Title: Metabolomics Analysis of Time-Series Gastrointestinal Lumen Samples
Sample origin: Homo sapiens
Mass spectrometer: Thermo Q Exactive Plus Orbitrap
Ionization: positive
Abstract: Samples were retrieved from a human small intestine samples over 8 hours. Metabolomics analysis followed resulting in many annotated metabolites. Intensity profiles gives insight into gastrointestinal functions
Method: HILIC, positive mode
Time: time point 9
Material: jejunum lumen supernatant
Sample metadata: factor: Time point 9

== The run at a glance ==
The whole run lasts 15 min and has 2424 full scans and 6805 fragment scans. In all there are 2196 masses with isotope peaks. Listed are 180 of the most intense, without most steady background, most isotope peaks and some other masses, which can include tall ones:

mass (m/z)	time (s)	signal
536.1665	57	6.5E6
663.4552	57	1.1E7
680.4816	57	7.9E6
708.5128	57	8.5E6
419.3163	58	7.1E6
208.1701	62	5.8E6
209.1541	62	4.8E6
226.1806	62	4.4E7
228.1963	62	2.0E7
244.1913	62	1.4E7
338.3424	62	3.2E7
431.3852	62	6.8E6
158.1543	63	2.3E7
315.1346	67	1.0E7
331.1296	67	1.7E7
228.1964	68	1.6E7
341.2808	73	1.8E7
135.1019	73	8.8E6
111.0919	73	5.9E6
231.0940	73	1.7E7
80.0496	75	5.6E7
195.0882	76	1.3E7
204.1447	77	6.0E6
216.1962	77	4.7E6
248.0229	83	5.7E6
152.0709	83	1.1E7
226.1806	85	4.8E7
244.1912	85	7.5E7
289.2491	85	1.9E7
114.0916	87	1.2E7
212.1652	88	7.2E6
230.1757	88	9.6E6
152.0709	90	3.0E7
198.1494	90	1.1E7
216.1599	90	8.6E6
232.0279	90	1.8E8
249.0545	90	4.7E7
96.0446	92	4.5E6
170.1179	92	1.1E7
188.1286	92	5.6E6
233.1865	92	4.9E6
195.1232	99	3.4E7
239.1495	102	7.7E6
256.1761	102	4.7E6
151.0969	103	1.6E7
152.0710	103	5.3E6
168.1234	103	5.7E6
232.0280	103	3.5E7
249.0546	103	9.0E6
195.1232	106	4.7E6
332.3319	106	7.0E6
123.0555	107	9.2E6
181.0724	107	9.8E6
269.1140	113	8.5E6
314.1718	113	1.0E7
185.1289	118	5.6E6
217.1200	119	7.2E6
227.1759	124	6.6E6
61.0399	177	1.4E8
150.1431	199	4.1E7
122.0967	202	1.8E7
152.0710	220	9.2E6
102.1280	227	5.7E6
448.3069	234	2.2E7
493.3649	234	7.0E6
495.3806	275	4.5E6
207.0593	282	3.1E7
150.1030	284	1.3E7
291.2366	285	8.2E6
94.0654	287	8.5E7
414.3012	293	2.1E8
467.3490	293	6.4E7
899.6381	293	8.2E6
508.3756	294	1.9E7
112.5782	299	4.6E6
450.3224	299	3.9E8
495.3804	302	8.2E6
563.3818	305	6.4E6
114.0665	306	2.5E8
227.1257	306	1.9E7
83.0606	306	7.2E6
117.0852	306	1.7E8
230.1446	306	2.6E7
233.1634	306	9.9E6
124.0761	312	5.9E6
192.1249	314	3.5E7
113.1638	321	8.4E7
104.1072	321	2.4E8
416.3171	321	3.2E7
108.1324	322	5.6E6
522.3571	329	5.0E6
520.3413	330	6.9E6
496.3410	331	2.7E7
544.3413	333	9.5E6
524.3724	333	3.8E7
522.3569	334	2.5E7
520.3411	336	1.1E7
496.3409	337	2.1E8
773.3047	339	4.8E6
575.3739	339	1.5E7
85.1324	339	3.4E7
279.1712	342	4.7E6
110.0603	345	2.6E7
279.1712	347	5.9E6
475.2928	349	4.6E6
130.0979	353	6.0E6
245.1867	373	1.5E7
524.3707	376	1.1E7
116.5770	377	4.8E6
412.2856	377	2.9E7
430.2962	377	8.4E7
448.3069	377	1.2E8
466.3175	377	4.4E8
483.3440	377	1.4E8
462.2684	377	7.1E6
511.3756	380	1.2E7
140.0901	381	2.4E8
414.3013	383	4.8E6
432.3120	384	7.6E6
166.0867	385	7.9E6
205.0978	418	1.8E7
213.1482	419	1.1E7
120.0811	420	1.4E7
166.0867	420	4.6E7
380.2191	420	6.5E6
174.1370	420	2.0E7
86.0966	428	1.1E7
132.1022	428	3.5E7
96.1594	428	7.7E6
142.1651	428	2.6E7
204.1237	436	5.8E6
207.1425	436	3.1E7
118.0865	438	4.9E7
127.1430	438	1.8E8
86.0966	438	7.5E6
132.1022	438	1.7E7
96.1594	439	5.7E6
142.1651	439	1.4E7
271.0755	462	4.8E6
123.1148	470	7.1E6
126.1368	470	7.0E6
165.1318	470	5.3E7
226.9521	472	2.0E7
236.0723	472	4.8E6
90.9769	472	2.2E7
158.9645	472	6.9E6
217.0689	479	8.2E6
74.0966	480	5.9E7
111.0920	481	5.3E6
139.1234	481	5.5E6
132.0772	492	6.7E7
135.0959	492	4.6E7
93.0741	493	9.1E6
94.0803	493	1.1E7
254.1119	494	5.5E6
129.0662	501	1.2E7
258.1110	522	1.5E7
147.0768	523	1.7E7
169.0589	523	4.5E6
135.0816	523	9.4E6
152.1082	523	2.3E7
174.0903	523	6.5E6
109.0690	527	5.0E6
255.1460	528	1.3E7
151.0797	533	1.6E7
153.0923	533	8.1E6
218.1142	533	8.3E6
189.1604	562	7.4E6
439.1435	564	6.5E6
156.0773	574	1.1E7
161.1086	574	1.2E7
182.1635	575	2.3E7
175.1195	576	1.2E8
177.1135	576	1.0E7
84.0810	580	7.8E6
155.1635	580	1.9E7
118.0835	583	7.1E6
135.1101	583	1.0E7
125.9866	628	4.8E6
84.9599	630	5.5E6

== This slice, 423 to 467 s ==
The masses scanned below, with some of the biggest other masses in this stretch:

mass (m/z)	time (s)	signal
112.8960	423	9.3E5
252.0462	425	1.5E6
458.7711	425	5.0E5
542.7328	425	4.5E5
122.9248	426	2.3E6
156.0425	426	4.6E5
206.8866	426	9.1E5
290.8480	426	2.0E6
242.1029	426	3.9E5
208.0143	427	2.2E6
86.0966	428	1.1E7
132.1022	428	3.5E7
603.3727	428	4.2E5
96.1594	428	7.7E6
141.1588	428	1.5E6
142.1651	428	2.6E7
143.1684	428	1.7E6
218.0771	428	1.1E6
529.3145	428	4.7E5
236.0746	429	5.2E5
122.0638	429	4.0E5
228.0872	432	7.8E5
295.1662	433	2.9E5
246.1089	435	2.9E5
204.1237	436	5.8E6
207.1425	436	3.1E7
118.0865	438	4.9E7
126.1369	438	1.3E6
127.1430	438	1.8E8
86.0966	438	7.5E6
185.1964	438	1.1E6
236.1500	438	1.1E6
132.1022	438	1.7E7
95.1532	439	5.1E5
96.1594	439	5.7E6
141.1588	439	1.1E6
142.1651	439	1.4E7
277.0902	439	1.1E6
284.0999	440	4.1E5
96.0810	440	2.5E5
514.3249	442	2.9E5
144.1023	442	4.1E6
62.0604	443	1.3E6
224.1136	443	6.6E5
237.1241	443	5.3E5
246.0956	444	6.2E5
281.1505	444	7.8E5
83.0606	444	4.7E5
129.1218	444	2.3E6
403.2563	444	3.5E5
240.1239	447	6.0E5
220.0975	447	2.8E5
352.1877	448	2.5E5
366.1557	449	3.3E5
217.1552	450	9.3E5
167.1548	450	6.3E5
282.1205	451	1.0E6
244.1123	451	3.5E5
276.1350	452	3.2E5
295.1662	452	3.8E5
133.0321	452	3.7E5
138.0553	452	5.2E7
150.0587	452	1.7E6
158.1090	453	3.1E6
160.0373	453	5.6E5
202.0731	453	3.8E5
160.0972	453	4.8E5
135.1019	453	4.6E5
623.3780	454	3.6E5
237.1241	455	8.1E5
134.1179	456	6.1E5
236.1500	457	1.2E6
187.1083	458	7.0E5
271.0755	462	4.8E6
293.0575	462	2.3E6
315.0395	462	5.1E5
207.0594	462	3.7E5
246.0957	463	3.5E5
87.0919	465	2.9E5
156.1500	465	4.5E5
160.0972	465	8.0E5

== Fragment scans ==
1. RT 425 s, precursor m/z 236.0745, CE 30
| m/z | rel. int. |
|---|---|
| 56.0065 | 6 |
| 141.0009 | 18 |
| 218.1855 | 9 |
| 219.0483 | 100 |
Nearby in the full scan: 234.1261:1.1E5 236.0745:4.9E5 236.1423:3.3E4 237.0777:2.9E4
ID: Tentative composition C12H14NO2S+. (p = 0.52).
Fragment ions:
m/z 219.0483 C12H11O2S+ (NH3 lost)
m/z 141.0009 C6H5O2S+ (C6H9N lost)

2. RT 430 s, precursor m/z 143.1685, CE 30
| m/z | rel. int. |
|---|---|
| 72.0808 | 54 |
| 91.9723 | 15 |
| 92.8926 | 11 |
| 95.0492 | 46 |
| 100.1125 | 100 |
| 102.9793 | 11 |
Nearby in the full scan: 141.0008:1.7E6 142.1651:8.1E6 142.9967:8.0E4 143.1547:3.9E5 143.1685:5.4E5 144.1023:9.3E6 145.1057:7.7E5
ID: By mass alone: 100.1125 C6H14N+, 72.0808 C4H10N+.

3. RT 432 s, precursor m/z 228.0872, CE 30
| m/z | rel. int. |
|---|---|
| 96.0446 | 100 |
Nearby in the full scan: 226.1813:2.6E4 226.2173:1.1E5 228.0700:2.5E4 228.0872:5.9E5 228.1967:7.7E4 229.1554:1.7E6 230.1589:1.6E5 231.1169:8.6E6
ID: Ion formula C10H14NO5+; adduct and structure open. (p = 0.99).
Fragment ions:
m/z 96.0446 C5H6NO+ (C5H8O4 lost)

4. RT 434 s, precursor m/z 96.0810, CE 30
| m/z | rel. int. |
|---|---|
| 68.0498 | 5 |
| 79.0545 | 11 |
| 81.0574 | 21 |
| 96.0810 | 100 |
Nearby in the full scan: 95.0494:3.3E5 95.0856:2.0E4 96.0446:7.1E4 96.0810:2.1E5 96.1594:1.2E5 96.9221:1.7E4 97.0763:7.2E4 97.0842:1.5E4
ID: Ion C6H10N+, likely [M+H]+ of C6H9N; structure open. (p = 0.94).
Fragment ions:
m/z 96.0810 C6H10N+ precursor
m/z 79.0545 C6H7+ (NH3 lost)
m/z 68.0498 C4H6N+ (C2H4 lost)
Structure candidates for C6H9N [M+H]+, most likely first:
2,5-Dimethyl-1H-pyrrole, Cc1ccc(C)[nH]1, p=0.47
2,4-dimethyl-1H-pyrrole, Cc1c[nH]c(C)c1, p=0.06
2,3-dimethyl-1H-pyrrole, Cc1cc[nH]c1C, p=0.05
3,4-dimethyl-1H-pyrrole, Cc1c[nH]cc1C, p=0.03
none of these, p=0.39

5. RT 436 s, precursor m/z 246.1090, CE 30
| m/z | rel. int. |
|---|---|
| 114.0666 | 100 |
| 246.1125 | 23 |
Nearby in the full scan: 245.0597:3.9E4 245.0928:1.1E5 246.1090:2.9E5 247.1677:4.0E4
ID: Ion C9H16N3O5+, likely [M+H]+ of C9H15N3O5; structure open. A better scan would help confirm this. (p = 0.82).
Fragment ions:
m/z 114.0666 C4H8N3O+ (C5H8O4 lost)

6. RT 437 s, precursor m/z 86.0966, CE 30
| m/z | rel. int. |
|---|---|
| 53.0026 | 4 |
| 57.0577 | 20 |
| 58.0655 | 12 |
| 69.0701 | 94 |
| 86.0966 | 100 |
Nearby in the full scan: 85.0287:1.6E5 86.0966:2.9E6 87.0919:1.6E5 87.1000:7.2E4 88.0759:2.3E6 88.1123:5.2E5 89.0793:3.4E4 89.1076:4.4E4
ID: Ion formula C5H12N+; adduct and structure open. Possibly formed in the source. (p = 1.00).
Fragment ions:
m/z 86.0966 C5H12N+ precursor
m/z 69.0701 C5H9+ (NH3 lost)
m/z 58.0655 C3H8N+ (C2H4 lost)

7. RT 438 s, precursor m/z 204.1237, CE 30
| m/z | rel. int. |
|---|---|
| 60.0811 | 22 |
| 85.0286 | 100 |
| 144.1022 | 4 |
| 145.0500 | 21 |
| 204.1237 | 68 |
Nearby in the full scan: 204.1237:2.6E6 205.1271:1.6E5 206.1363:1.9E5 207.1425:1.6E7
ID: Ion formula C9H18NO4+; adduct and structure open. (p = 1.00).
Fragment ions:
m/z 204.1237 C9H18NO4+ precursor
m/z 145.0500 C6H9O4+ (C3H9N lost)
m/z 85.0286 C4H5O2+ (C5H13NO2 lost)
m/z 60.0811 C3H10N+ (C6H8O4 lost)

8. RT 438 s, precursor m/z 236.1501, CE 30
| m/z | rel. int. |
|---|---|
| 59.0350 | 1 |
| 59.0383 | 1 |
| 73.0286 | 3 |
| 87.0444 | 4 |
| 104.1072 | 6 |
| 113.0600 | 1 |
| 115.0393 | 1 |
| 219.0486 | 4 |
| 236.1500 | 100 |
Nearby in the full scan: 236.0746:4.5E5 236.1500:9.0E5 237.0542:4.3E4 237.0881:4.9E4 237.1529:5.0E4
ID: Ion C10H22NO5+, likely [M]+ of C10H22NO5; structure open. (p = 0.71).
Fragment ions:
m/z 236.1500 C10H22NO5+ precursor
m/z 115.0393 C5H7O3+
m/z 113.0600 C6H9O2+
m/z 104.1072 C5H14NO+ (C5H8O4 lost)
m/z 87.0444 C4H7O2+ (C6H15NO3 lost)
m/z 73.0286 C3H5O2+ (C7H17NO3 lost)
Structure candidates for C10H22NO5 [M]+, most likely first:
C[N+](C)(C)CCOC(=O)CC(O)C(O)CO (in silico), p=0.13
none of these, p=0.87

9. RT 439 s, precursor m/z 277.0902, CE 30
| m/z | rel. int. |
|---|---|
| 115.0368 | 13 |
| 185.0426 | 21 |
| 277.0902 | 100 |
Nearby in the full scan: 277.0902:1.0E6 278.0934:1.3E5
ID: Ion formula C9H18NaO8+; adduct and structure open. (p = 0.99).
Fragment ions:
m/z 277.0902 C9H18NaO8+ precursor
m/z 185.0426 C6H10NaO5+ (C3H8O3 lost)
m/z 115.0368 C3H8NaO3+ (C6H10O5 lost)
Structure candidates for C9H18O8 [M+Na]+, most likely first:
OCC(O)COC1OC(CO)C(O)C(O)C1O, p=0.14
2-(alpha-galactosyl)glycerol, OCC(CO)OC1OC(CO)C(O)C(O)C1O, p=0.11
none of these, p=0.75

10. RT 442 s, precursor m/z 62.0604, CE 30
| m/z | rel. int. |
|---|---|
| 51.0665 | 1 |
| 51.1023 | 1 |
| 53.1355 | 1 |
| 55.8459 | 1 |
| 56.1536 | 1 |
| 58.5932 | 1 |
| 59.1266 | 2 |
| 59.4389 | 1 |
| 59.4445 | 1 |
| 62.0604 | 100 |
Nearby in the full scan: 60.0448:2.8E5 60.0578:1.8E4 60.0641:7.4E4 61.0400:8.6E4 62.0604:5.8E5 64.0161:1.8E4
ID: Ion formula C2H8NO+; adduct and structure open. Possibly formed in the source.

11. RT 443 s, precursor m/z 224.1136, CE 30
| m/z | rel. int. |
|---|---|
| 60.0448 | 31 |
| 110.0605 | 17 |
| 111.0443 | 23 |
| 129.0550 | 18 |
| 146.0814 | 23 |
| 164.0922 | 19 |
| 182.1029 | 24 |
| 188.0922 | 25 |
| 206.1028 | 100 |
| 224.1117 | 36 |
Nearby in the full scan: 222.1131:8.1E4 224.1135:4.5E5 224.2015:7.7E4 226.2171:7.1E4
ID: Ion C8H18NO6+, likely [M+H]+ of C8H17NO6; structure open. (p = 1.00).
Fragment ions:
m/z 224.1117 C8H18NO6+ precursor
m/z 206.1028 C8H16NO5+ (H2O lost)
m/z 188.0922 C8H14NO4+ (2 H2O lost)
m/z 182.1029 C6H16NO5+ (C2H2O lost)
m/z 164.0922 C6H14NO4+ (C2H4O2 lost)
m/z 146.0814 C6H12NO3+ (C2H6O3 lost)
m/z 129.0550 C6H9O3+
m/z 111.0443 C6H7O2+
m/z 110.0605 C6H8NO+
m/z 60.0448 C2H6NO+ (C6H12O5 lost)
Structure candidates for C8H17NO6 [M+H]+, most likely first:
N-(1,3,4,5,6-pentahydroxyhexan-2-yl)acetamide, CC(=O)NC(CO)C(O)C(O)C(O)CO, p=0.45
N-[(2S,3R,4R,5R)-2,3,4,5,6-pentahydroxyhexyl]acetamide, CC(=O)NCC(O)C(O)C(O)C(O)CO, p=0.10
CC(=O)NC(CO)C(O)C(CO)OCO, p=0.04
none of these, p=0.41

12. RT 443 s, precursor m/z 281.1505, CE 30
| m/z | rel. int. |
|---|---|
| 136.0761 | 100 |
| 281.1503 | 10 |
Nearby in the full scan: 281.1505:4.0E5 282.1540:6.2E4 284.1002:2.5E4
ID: [M+H]+, C14H20N2O4, c1(CC(N)C(=O)NC(C(=O)O)C(C)C)ccc(O)cc1, Tyrosyl-Valine [level 2].
Fragment ions:
m/z 281.1503 C14H21N2O4+ precursor
m/z 136.0761 C8H10NO+ tyrosine immonium

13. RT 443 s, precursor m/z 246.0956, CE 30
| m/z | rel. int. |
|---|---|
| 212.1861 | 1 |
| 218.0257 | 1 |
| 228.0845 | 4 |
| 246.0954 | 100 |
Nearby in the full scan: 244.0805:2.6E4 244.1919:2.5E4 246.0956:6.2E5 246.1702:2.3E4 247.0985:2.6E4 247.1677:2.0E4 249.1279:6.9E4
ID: Comes out with scan 11, and together they fit one molecule, C8H17NO6, as [M+H]+ there and [M+Na]+ here. So this ion is probably C8H17NNaO6+.
Fragment ions:
m/z 246.0954 C8H17NNaO6+ precursor
m/z 228.0845 C8H15NNaO5+ (H2O lost)
Structure candidates for C8H17NO6 [M+Na]+, most likely first:
N-(1,3,4,5,6-pentahydroxyhexan-2-yl)acetamide, CC(=O)NC(CO)C(O)C(O)C(O)CO, p=0.42
none of these, p=0.58

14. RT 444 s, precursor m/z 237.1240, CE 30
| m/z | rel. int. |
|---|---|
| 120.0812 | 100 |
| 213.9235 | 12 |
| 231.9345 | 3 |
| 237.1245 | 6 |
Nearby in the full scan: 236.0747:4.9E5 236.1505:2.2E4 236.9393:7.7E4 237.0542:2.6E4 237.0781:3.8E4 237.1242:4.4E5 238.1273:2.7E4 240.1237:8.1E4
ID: Ion C12H17N2O3+, likely [M+H]+ of C12H16N2O3; structure open. (p = 0.96).
Fragment ions:
m/z 237.1245 C12H17N2O3+ precursor
m/z 120.0812 C8H10N+ (C4H7NO3 lost)

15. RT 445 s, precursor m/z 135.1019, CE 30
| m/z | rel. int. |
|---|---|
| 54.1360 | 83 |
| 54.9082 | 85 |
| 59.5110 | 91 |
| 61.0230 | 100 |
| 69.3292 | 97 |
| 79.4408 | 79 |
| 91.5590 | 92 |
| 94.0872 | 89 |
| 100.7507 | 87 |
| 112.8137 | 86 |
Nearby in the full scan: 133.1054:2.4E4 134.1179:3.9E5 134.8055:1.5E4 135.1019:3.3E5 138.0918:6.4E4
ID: Ion C6H15O3+, likely [M+H]+ of C6H14O3; structure open. Much of the strong signal is not assigned to this ion.

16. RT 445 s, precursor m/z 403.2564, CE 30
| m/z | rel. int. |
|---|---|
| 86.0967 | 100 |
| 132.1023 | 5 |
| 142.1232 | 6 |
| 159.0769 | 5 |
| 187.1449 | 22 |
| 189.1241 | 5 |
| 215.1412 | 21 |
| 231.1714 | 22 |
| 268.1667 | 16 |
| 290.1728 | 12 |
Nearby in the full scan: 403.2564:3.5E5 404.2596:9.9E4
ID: Ion C18H35N4O6+, likely [M+H]+ of C18H34N4O6; structure open. (p = 0.94).
Fragment ions:
m/z 268.1667 C13H22N3O3+ (C5H13NO3 lost)
m/z 231.1714 C11H23N2O3+ (C7H12N2O3 lost)
m/z 189.1241 C8H17N2O3+
m/z 187.1449 C9H19N2O2+
m/z 159.0769 C6H11N2O3+
m/z 142.1232 C8H16NO+
m/z 132.1023 C6H14NO2+
m/z 86.0967 C5H12N+

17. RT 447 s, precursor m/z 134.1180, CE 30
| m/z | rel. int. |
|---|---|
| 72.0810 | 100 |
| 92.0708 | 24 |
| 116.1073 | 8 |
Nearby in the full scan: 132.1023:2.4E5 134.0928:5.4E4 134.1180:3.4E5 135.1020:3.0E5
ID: Ion C6H16NO2+, likely [M+H]+ of C6H15NO2; structure open. (p = 0.89).
Fragment ions:
m/z 116.1073 C6H14NO+ (H2O lost)
m/z 92.0708 C3H10NO2+ (C3H6 lost)
m/z 72.0810 C4H10N+ (C2H6O2 lost)
Structure candidates for C6H15NO2 [M+H]+, most likely first:
Ethyl diethanolamine, CCN(CCO)CCO, p=0.12
3-(propan-2-ylamino)propane-1,2-diol, CC(C)NCC(O)CO, p=0.04
none of these, p=0.84

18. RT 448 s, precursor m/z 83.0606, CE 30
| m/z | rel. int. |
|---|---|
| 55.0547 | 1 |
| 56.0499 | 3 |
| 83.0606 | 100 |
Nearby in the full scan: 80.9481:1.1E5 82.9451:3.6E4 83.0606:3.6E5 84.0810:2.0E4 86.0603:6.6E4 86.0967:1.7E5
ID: Ion C4H7N2+, likely [M+H]+ of C4H6N2; structure open. A better scan would help confirm this. (p = 0.85).
Fragment ions:
m/z 83.0606 C4H7N2+ precursor
m/z 56.0499 C3H6N+ (HCN lost)
Structure candidates for C4H6N2 [M+H]+, most likely first:
Fomepizole, Cc1cn[nH]c1, p=0.29
4-methylimidazole, Cc1cnc[nH]1, p=0.07
2-Methylimidazole, Cc1ncc[nH]1, p=0.06
none of these, p=0.58

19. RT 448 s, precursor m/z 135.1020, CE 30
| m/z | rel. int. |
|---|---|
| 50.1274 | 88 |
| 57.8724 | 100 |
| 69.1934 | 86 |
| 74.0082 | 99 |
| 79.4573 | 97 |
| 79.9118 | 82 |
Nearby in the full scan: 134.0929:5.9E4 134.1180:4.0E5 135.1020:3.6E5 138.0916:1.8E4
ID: Ion formula C6H15O3+; adduct and structure open. A better scan would help confirm this. Much of the strong signal is not assigned to this ion.

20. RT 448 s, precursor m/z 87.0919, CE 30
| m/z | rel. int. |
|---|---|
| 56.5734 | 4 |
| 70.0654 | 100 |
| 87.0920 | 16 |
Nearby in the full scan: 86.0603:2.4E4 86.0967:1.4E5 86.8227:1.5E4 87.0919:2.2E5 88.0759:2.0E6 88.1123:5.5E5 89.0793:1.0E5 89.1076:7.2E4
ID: Ion C4H11N2+, likely [M+H]+ of C4H10N2; structure open. A better scan would help confirm this. (p = 0.82).
Fragment ions:
m/z 87.0920 C4H11N2+ precursor
m/z 70.0654 C4H8N+ (NH3 lost)
Structure candidates for C4H10N2 [M+H]+, most likely first:
2-methylcyclopropane-1,1-diamine, CC1CC1(N)N, p=0.11
1-imino-2-methylpropan-2-amine, CC(C)(N)C=N, p=0.06
3-iminobutan-2-amine, CC(=N)C(C)N, p=0.04
cyclopropylmethanediamine, NC(N)C1CC1, p=0.03
none of these, p=0.76

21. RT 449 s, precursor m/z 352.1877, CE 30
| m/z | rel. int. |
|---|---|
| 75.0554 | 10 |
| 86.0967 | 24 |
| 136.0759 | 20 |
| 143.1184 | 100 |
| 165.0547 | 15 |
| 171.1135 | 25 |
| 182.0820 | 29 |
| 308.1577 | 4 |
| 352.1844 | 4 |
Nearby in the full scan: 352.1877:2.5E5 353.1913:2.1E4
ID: Ion C17H26N3O5+, likely [M+H]+ of C17H25N3O5; structure open. (p = 1.00).
Fragment ions:
m/z 352.1844 C17H26N3O5+ precursor
m/z 182.0820 C9H12NO3+ (C8H14N2O2 lost)
m/z 171.1135 C8H15N2O2+ (C9H11NO3 lost)
m/z 165.0547 C9H9O3+ (C8H17N3O2 lost)
m/z 143.1184 C7H15N2O+
m/z 136.0759 C8H10NO+
m/z 86.0967 C5H12N+
m/z 75.0554 C2H7N2O+
Structure candidates for C17H25N3O5 [M+H]+, most likely first:
Gly-Leu-Tyr, CC(C)CC(NC(=O)CN)C(=O)NC(Cc1ccc(O)cc1)C(=O)O, p=0.20
Gly-Ile-Tyr, CCC(C)C(NC(=O)CN)C(=O)NC(Cc1ccc(O)cc1)C(=O)O, p=0.12
none of these, p=0.68

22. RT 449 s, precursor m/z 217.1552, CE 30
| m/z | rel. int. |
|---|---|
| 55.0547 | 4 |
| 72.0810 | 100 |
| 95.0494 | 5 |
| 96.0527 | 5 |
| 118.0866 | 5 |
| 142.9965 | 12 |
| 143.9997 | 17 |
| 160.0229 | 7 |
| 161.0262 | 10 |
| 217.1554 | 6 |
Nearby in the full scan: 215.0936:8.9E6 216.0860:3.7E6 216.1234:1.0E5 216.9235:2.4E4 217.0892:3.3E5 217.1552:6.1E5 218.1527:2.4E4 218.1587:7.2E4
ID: Ion C10H21N2O3+, likely [M+H]+ of C10H20N2O3; structure open. (p = 1.00). Likely class: Carboxylic acids and derivatives.
Fragment ions:
m/z 217.1554 C10H21N2O3+ precursor
m/z 118.0866 C5H12NO2+ (C5H9NO lost)
m/z 95.0494 C6H7O+
m/z 72.0810 C4H10N+ (C6H11NO3 lost)
Structure candidates for C10H20N2O3 [M+H]+, most likely first:
Valylvaline, CC(C)C(N)C(=O)NC(C(=O)O)C(C)C, p=0.15
none of these, p=0.85

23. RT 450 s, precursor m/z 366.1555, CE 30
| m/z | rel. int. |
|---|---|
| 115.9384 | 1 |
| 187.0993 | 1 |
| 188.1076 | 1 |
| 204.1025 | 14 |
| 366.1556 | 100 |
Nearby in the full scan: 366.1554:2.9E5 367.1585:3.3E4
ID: Tentative composition C18H24NO7+. A better scan would help confirm this. (p = 0.71).
Fragment ions:
m/z 366.1556 C18H24NO7+ precursor
m/z 204.1025 C12H14NO2+ (C6H10O5 lost)
m/z 188.1076 C12H14NO+ (C6H10O6 lost)

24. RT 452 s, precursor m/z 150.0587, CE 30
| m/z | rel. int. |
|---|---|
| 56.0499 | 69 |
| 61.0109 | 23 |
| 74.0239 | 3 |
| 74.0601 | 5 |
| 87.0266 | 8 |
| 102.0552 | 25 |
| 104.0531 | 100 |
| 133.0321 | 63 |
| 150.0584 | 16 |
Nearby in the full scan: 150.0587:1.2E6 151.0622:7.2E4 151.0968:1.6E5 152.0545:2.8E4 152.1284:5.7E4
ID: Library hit: Methionine; C5H11NO2S; [M+H]+; CSCCC(N)C(=O)O.
Fragment ions:
m/z 150.0584 C5H12NO2S+ precursor
m/z 133.0321 C5H9O2S+ (NH3 lost)
m/z 104.0531 C4H10NS+ (CH2O2 lost)
m/z 102.0552 C4H8NO2+ (CH4S lost)
m/z 87.0266 C4H7S+ (CH5NO2 lost)
m/z 74.0601 C3H8NO+ (C2H4OS lost)
m/z 74.0239 C2H4NO2+ (C3H8S lost)
m/z 61.0109 C2H5S+ (C3H7NO2 lost)
m/z 56.0499 C3H6N+ (C2H6O2S lost)

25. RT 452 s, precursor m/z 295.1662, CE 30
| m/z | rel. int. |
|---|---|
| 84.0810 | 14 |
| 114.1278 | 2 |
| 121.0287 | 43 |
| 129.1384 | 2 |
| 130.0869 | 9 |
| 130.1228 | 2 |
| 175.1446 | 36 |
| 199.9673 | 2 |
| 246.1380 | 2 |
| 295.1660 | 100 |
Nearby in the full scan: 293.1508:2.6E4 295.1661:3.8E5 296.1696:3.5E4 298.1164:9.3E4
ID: Ion C15H23N2O4+, likely [M+H]+ of C15H22N2O4; structure open. (p = 0.97).
Fragment ions:
m/z 295.1660 C15H23N2O4+ precursor
m/z 175.1446 C8H19N2O2+ (C7H4O2 lost)
m/z 130.1228 C7H16NO+ (C8H7NO3 lost)
m/z 130.0869 C6H12NO2+ (C9H11NO2 lost)
m/z 121.0287 C7H5O2+ (C8H18N2O2 lost)
m/z 114.1278 C7H16N+ (C8H7NO4 lost)
m/z 84.0810 C5H10N+

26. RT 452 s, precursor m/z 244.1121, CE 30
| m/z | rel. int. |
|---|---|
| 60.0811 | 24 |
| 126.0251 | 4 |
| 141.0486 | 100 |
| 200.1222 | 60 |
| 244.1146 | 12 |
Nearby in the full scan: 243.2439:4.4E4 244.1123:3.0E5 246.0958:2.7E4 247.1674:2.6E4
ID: Likely S-methyl-ergothioneine, CSc1ncc(CC(C(=O)[O-])[N+](C)(C)C)[nH]1 (C10H17N3O2S, [M+H]+). (p = 0.80). Likely class: Carboxylic acids and derivatives.
Fragment ions:
m/z 244.1146 C10H18N3O2S+ precursor
m/z 200.1222 C9H18N3S+ (CO2 lost)
m/z 141.0486 C6H9N2S+ (C4H9NO2 lost)
m/z 60.0811 C3H10N+ protonated trimethylamine
Structure candidates for C10H17N3O2S [M+H]+, most likely first:
S-methyl-ergothioneine, CSc1ncc(CC(C(=O)[O-])[N+](C)(C)C)[nH]1, p=0.80
none of these, p=0.20

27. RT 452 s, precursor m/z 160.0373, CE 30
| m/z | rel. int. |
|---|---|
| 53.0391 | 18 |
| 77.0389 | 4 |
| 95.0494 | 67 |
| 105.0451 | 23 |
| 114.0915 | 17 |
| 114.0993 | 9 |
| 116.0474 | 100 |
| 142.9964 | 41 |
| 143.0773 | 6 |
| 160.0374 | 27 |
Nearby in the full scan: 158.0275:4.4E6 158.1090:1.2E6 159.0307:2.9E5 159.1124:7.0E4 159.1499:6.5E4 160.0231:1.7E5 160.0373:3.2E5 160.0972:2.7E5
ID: Likely phenylcarbamic acid, O=C(O)Nc1ccccc1 (C7H7NO2, [M+Na]+). (p = 0.71) The spectrum may be mixed.
Fragment ions:
m/z 160.0374 C7H7NNaO2+ precursor
m/z 116.0474 C6H7NNa+ (CO2 lost)
m/z 95.0494 C6H7O+ (CNNaO lost)
m/z 77.0389 C6H5+ phenyl
m/z 53.0391 C4H5+ (C3H2NNaO2 lost)
Structure candidates for C7H7NO2 [M+Na]+, most likely first:
phenylcarbamic acid, O=C(O)Nc1ccccc1, p=0.71
none of these, p=0.29

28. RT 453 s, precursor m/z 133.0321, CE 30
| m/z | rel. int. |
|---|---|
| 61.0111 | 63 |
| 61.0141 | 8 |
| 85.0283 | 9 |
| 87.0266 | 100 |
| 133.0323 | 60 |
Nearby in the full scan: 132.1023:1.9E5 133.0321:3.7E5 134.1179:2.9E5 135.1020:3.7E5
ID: Elutes with scan 24, and the two masses fit one molecule, C5H11NO2S, as [M+H]+ there and [M+H-NH3]+ here. That would make the ion C5H9O2S+.
Fragment ions:
m/z 133.0323 C5H9O2S+ precursor
m/z 87.0266 C4H7S+ (CH2O2 lost)
m/z 85.0283 C4H5O2+ (CH4S lost)
m/z 61.0111 C2H5S+ (C3H4O2 lost)

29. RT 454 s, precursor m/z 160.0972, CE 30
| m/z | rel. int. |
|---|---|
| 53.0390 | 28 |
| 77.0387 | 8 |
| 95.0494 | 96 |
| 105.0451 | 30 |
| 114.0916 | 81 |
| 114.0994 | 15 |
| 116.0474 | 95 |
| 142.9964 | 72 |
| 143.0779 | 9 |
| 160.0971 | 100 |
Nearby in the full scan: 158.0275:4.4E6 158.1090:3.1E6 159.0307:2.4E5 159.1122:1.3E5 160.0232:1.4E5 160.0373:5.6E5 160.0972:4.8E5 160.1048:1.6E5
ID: Ion C7H14NO3+, likely [M+H]+ of C7H13NO3; structure open. (p = 0.71) The spectrum may be mixed.
Fragment ions:
m/z 160.0971 C7H14NO3+ precursor
m/z 114.0916 C6H12NO+ (CH2O2 lost)
m/z 95.0494 C6H7O+
m/z 77.0387 C6H5+
m/z 53.0390 C4H5+ (C3H9NO3 lost)

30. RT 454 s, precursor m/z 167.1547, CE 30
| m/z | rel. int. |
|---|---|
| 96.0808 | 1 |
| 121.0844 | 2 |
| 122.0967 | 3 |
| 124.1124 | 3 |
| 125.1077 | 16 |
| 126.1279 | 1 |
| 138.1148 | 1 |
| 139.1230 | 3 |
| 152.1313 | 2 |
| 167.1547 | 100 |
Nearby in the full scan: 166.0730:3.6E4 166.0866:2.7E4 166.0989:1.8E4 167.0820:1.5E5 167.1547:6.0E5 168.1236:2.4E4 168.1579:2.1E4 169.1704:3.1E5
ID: Ion formula C10H19N2+; adduct and structure open. (p = 1.00).
Fragment ions:
m/z 167.1547 C10H19N2+ precursor
m/z 139.1230 C8H15N2+ (C2H4 lost)
m/z 126.1279 C8H16N+ (C2H3N lost)
m/z 125.1077 C7H13N2+ (C3H6 lost)
m/z 124.1124 C8H14N+ (C2H5N lost)
m/z 122.0967 C8H12N+ (C2H7N lost)
m/z 96.0808 C6H10N+ (C4H9N lost)

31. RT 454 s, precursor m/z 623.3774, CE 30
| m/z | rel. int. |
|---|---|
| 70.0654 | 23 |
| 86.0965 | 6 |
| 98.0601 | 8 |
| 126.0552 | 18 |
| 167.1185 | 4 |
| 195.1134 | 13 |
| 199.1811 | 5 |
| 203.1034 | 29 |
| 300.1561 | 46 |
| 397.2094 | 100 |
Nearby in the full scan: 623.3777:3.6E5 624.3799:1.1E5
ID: Ion C30H51N6O8+, likely [M+H]+ of C30H50N6O8; structure open. (p = 0.96).
Fragment ions:
m/z 397.2094 C18H29N4O6+
m/z 300.1561 C13H22N3O5+
m/z 203.1034 C8H15N2O4+
m/z 199.1811 C11H23N2O+
m/z 195.1134 C10H15N2O2+
m/z 167.1185 C9H15N2O+
m/z 126.0552 C6H8NO2+
m/z 98.0601 C5H8NO+
m/z 86.0965 C5H12N+
m/z 70.0654 C4H8N+

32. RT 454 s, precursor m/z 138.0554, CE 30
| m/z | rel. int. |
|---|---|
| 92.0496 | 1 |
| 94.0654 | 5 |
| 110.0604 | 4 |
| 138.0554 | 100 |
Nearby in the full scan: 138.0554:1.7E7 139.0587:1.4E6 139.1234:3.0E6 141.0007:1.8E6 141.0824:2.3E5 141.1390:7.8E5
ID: Elutes with scan 27, and the two masses fit one molecule, C7H7NO2, as [M+Na]+ there and [M+H]+ here. That would make the ion C7H8NO2+.
Fragment ions:
m/z 138.0554 C7H8NO2+ precursor
m/z 110.0604 C6H8NO+ (CO lost)
m/z 94.0654 C6H8N+ (CO2 lost)
m/z 92.0496 C6H6N+ (CH2O2 lost)

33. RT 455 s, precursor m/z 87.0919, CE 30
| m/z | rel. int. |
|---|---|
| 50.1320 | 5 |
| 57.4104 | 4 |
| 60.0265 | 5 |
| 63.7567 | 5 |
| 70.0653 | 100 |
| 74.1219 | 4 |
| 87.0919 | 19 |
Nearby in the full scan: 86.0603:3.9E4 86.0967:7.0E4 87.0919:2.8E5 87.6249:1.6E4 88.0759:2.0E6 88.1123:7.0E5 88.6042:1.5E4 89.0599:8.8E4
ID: Ion formula C4H11N2+; adduct and structure open. (p = 0.97).
Fragment ions:
m/z 87.0919 C4H11N2+ precursor
m/z 70.0653 C4H8N+ (NH3 lost)

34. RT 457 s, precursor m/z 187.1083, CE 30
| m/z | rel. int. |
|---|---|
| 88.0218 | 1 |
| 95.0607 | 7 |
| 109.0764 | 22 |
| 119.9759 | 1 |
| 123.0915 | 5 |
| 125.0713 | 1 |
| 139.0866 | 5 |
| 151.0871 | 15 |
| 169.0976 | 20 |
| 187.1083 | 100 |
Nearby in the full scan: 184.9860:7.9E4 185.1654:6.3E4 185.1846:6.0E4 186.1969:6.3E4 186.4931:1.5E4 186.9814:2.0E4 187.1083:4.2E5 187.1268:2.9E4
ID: Ion C8H15N2O3+, likely [M+H]+ of C8H14N2O3; structure open. (p = 0.92).
Fragment ions:
m/z 187.1083 C8H15N2O3+ precursor
m/z 169.0976 C8H13N2O2+ (H2O lost)
m/z 151.0871 C8H11N2O+ (2 H2O lost)
m/z 139.0866 C7H11N2O+ (CH4O2 lost)
m/z 125.0713 C6H9N2O+ (C2H6O2 lost)
m/z 123.0915 C7H11N2+ (CH2O2 + H2O lost)
m/z 109.0764 C6H9N2+ (C2H6O3 lost)
m/z 95.0607 C5H7N2+ (C3H8O3 lost)

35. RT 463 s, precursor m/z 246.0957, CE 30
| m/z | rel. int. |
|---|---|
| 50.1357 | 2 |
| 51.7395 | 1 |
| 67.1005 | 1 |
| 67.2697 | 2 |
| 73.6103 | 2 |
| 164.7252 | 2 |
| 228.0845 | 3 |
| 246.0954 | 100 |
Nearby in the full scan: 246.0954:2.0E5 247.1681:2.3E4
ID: Tentative composition C8H17NNaO6+. A better scan would help confirm this.

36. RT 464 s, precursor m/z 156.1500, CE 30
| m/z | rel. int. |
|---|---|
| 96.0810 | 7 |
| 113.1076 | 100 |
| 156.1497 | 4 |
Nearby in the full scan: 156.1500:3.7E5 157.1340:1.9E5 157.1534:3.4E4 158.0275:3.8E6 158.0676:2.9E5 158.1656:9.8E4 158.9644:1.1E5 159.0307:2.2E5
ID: Ion C8H18N3+, likely [M+H]+ of C8H17N3; structure open. (p = 0.88).
Fragment ions:
m/z 156.1497 C8H18N3+ precursor
m/z 113.1076 C6H13N2+ (C2H5N lost)
m/z 96.0810 C6H10N+ (C2H8N2 lost)
Structure candidates for C8H17N3 [M+H]+, most likely first:
1-[2-(aziridin-1-yl)ethyl]piperazine, C1CN(CCN2CC2)CCN1, p=0.10
none of these, p=0.90

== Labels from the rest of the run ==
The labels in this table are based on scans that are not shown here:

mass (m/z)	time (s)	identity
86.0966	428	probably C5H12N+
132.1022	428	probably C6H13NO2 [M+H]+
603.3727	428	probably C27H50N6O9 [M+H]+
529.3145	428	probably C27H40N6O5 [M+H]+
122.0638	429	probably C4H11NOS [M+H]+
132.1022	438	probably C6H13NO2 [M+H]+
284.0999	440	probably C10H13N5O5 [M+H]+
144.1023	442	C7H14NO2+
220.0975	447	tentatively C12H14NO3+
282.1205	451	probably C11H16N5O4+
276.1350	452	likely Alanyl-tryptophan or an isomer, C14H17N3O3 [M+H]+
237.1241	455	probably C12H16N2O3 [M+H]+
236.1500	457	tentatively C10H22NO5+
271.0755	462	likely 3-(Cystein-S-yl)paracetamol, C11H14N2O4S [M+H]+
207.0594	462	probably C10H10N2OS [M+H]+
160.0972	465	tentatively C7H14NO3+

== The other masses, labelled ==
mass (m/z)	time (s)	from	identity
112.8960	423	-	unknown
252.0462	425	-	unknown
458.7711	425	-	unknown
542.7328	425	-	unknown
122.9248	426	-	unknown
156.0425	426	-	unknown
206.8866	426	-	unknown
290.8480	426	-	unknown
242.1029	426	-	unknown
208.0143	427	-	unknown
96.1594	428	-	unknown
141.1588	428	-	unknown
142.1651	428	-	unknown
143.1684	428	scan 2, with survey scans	probably an isotope peak of 142.1651
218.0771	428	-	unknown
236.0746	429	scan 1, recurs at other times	tentatively C12H14NO2S+ (perhaps background, or a peak's tail)
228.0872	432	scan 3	C10H14NO5+
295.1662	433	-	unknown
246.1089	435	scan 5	probably C9H15N3O5 [M+H]+
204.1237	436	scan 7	C9H18NO4+
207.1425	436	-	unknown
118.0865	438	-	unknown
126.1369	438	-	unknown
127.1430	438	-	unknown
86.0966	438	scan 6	C5H12N+
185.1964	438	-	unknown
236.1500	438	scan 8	probably C10H22NO5 [M]+
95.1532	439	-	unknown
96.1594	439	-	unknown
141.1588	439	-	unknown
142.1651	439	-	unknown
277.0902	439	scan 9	C9H18NaO8+
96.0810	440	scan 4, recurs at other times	probably C6H9N [M+H]+ (perhaps background, or a peak's tail)
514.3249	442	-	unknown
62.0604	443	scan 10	probably C2H8NO+
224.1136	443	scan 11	probably C8H17NO6 [M+H]+
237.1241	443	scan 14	probably C12H16N2O3 [M+H]+
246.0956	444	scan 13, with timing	probably [M+Na]+ of the molecule that gives 224.1136 (C8H17NO6)
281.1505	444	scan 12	putatively Tyrosyl-Valine, C14H20N2O4 [M+H]+
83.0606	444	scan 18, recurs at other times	probably C4H6N2 [M+H]+ (perhaps background, or a peak's tail)
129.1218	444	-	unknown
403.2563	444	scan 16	probably C18H34N4O6 [M+H]+
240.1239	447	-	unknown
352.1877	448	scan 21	probably C17H25N3O5 [M+H]+
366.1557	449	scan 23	tentatively C18H24NO7+
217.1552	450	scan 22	probably C10H20N2O3 [M+H]+
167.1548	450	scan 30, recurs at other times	C10H19N2+ (perhaps background, or a peak's tail)
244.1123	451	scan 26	likely S-methyl-ergothioneine, C10H17N3O2S [M+H]+
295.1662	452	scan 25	probably C15H22N2O4 [M+H]+
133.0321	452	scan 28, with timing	probably [M+H-NH3]+ of the molecule that gives 150.0587 (putatively Methionine)
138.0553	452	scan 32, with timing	probably [M+H]+ of the molecule that gives 160.0373 (likely phenylcarbamic acid)
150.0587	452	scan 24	putatively Methionine, C5H11NO2S [M+H]+
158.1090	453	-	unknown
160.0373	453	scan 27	likely phenylcarbamic acid, C7H7NO2 [M+Na]+ (the spectrum may be mixed)
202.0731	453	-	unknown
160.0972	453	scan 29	probably C7H13NO3 [M+H]+ (the spectrum may be mixed)
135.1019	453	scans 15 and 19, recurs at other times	probably C6H14O3 [M+H]+ (the spectrum may be mixed) (perhaps background, or a peak's tail)
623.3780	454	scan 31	probably C30H50N6O8 [M+H]+
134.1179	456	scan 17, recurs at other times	probably C6H15NO2 [M+H]+ (perhaps background, or a peak's tail)
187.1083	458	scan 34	probably C8H14N2O3 [M+H]+
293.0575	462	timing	probably [M+Na]+ of the molecule that gives 271.0755 (likely 3-(Cystein-S-yl)paracetamol)
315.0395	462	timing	probably [M+2Na-H]+ of the molecule that gives 271.0755 (likely 3-(Cystein-S-yl)paracetamol)
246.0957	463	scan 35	tentatively C8H17NNaO6+
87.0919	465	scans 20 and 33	probably C4H10N2 [M+H]+
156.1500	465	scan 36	probably C8H17N3 [M+H]+

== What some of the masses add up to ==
- At 443 s, 2 masses probably come from one molecule, C8H17NO6: 224.1136 [M+H]+ and 246.0956 [M+Na]+.
- At 452 s, 2 masses probably come from one molecule, putatively Methionine (C5H11NO2S): 150.0587 [M+H]+ and 133.0321 [M+H-NH3]+.
- At 453 s, 2 masses probably come from one molecule, likely phenylcarbamic acid (C7H7NO2): 160.0373 [M+Na]+ and 138.0553 [M+H]+.
- At 462 s, 3 masses probably come from one molecule, likely 3-(Cystein-S-yl)paracetamol (C11H14N2O4S): 271.0755 [M+H]+, 293.0575 [M+Na]+ and 315.0395 [M+2Na-H]+.